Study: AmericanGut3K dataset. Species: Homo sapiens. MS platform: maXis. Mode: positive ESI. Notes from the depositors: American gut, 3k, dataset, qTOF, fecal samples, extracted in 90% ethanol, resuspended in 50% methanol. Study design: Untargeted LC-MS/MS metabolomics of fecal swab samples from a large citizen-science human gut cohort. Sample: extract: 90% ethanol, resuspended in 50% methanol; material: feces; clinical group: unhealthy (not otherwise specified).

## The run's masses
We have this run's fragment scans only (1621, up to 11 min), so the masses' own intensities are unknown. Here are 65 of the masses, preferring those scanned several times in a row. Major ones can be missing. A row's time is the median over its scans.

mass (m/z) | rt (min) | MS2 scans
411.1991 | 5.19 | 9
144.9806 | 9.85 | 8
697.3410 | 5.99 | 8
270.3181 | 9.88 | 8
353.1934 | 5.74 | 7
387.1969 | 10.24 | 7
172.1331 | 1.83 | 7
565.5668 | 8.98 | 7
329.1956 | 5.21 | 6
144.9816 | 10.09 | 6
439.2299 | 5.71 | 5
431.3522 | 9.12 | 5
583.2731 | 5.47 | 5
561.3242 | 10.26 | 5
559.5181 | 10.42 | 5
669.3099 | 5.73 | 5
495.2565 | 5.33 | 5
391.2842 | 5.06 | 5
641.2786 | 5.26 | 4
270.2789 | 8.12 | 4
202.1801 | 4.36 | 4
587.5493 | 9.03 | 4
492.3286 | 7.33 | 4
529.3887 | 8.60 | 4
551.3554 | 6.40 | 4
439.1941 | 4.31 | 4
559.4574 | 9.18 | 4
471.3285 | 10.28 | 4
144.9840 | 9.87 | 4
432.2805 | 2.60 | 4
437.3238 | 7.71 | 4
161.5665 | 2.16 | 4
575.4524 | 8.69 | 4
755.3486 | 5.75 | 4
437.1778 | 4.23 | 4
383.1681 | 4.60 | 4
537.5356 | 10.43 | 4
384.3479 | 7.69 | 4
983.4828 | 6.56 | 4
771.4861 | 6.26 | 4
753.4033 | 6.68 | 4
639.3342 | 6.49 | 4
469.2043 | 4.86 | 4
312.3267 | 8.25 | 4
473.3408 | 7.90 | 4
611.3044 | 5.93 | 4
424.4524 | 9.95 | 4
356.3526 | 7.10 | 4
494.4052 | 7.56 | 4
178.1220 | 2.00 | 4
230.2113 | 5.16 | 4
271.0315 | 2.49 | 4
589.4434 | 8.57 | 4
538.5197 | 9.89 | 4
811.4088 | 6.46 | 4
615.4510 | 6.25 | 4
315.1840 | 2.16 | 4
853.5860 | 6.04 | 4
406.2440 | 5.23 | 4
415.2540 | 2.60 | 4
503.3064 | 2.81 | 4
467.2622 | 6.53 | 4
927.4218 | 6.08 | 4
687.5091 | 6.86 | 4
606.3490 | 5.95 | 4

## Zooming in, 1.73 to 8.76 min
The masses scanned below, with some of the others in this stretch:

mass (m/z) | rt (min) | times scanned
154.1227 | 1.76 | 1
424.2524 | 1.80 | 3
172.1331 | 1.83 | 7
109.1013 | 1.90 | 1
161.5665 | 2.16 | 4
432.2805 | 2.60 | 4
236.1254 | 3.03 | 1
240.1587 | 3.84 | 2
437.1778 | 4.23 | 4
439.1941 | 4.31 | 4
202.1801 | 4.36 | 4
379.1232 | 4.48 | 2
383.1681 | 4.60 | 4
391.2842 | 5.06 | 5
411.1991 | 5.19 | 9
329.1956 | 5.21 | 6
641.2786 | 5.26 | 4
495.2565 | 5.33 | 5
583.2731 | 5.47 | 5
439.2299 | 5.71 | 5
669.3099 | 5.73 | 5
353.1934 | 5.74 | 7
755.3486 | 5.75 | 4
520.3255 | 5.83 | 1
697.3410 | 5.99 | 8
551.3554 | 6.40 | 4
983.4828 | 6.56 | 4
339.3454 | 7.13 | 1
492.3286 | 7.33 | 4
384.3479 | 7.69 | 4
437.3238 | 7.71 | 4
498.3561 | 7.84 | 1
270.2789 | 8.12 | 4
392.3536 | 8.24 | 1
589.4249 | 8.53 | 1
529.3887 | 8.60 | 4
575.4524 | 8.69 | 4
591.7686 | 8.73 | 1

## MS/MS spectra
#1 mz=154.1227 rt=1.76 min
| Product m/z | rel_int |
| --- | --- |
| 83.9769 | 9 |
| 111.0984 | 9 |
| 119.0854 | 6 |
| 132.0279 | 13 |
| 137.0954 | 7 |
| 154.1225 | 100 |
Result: The ion is C9H16NO+.

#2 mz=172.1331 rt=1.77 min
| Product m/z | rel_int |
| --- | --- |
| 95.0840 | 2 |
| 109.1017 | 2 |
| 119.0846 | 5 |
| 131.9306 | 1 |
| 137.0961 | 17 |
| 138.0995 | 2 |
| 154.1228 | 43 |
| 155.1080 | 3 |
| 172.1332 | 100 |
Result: gabapentin, C9H17NO2, [M+H]+, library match (level 2). SMILES NCC1(CC(=O)O)CCCCC1. Compound class: Organic acids and derivatives > Carboxylic acids and derivatives.
Assigned peaks: 109.1017 C8H13+ (loss of CH5NO2); 119.0846 C9H11+ (loss of 2 H2O + NH3); 137.0961 C9H13O+ (loss of H2O + NH3); 154.1228 C9H16NO+ (loss of H2O); 172.1332 precursor

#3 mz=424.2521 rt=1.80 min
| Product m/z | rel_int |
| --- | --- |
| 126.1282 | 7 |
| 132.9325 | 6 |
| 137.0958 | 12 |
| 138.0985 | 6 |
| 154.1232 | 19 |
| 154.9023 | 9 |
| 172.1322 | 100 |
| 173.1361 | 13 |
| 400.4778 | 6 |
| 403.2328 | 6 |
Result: Small ions: 154.1232 C9H16NO+, 126.1282 C8H16N+. Ranked ion formulas (unconfirmed): C23H38NO4S+, score 0.31. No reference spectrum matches.

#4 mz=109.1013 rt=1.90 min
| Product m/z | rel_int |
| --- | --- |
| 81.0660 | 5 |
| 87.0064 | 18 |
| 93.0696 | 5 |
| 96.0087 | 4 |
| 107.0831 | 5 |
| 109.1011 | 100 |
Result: Ion formula probably C8H13+. May be an in-source fragment.

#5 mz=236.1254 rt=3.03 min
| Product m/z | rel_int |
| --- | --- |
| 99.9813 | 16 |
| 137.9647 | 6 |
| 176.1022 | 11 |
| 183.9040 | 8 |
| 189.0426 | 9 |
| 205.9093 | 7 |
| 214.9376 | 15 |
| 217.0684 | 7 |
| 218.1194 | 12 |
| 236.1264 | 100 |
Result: The ion is C11H19NNaO3+. Another ion of the same compound would help confirm this.

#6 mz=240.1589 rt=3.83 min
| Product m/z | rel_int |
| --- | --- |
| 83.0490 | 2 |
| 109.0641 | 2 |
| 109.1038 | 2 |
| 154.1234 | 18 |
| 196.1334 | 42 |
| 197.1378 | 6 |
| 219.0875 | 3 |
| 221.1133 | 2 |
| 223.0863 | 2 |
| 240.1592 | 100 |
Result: Ion formula probably C13H22NO3+. This scan alone may not settle the call. (p = 0.71).
Assigned peaks: 83.0490 C5H7O+; 109.0641 C7H9O+; 154.1234 C9H16NO+ (loss of C4H6O2); 196.1334 C11H18NO2+ (loss of C2H4O); 240.1592 precursor

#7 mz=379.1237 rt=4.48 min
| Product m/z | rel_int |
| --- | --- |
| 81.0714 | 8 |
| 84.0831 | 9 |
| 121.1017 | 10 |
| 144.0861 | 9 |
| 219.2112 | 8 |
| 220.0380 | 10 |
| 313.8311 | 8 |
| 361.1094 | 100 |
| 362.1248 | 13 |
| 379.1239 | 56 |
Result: Ion formula probably C17H17F6N2O+. This scan alone may not settle the call.

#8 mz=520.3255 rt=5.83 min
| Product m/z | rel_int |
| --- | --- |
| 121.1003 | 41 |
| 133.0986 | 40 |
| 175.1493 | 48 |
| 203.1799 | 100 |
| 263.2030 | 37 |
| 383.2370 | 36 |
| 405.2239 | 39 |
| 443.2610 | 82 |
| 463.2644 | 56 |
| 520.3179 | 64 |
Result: Small ions: 121.1003 C9H13+. Formula: undetermined. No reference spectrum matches.

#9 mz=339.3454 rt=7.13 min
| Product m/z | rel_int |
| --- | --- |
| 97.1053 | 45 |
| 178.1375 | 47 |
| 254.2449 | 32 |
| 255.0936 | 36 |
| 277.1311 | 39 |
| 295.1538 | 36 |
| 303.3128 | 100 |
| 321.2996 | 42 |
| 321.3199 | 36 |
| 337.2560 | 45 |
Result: Ion formula probably C22H44NO+. What was isolated is the M+1 isotope of that ion.

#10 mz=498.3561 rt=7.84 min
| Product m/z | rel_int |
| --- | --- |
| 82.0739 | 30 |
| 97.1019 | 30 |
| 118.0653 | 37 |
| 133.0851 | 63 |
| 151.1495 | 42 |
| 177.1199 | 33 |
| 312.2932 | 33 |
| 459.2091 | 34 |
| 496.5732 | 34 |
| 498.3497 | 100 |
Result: Small ions: 118.0653 C8H8N+, 97.1019 C7H13+. Formula: undetermined. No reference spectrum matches.

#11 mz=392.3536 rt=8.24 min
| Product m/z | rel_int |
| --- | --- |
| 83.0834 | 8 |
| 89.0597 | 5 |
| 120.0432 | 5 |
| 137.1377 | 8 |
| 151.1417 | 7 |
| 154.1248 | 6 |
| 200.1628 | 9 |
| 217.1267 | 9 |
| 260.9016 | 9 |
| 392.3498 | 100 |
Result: Ion formula probably C25H46NO2+. This scan alone may not settle the call.

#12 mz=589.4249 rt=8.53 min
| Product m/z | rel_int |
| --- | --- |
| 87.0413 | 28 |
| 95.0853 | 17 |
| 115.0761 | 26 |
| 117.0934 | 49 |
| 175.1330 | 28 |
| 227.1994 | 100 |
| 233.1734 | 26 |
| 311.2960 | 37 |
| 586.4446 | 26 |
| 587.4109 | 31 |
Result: Small ions: 115.0761 C6H11O2+, 95.0853 C7H11+. Formula: undetermined. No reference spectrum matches.

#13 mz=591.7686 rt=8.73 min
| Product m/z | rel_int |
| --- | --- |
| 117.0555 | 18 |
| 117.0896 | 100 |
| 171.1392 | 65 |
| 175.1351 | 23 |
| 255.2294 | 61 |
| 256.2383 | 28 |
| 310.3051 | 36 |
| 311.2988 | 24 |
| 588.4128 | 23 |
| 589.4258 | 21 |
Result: Small ions: 117.0555 C5H9O3+. Formula: undetermined. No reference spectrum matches.

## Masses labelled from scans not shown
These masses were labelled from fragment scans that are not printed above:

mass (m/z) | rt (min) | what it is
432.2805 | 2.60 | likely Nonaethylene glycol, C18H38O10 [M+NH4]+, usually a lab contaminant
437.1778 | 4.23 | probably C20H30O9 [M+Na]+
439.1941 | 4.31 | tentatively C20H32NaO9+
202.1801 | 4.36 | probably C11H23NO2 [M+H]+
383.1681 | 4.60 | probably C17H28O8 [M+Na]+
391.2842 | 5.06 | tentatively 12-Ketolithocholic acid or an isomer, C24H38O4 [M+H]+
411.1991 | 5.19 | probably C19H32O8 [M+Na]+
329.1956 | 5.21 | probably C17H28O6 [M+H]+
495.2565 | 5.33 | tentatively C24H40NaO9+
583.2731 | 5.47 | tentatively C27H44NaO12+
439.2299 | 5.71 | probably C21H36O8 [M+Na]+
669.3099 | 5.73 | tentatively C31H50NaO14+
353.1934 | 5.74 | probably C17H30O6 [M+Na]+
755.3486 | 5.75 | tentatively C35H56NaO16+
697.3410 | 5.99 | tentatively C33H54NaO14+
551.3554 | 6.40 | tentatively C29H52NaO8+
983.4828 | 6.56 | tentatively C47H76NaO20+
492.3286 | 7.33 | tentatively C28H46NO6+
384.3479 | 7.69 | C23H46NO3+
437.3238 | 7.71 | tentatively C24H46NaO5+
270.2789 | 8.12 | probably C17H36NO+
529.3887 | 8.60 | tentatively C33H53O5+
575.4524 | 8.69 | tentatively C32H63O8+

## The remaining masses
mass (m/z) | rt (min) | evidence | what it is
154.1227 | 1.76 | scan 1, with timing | probably [M+H-H2O]+ of the molecule that gives 172.1331 (putatively gabapentin)
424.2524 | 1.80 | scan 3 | unknown
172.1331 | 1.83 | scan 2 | putatively gabapentin, C9H17NO2 [M+H]+
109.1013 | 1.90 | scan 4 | tentatively C8H13+
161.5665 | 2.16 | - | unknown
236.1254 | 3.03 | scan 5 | probably C11H19NNaO3+
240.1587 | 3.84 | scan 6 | tentatively C13H22NO3+
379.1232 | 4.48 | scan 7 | tentatively C17H17F6N2O+
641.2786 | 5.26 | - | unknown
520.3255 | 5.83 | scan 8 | unknown
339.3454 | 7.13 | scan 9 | perhaps an isotope peak of C22H44NO+
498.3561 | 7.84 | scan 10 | unknown
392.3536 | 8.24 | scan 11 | tentatively C25H46NO2+
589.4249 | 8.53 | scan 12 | unknown
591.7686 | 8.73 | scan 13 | unknown

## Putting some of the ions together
- At 1.83 min, 2 masses probably come from one molecule, putatively gabapentin (C9H17NO2): 172.1331 [M+H]+ and 154.1227 [M+H-H2O]+.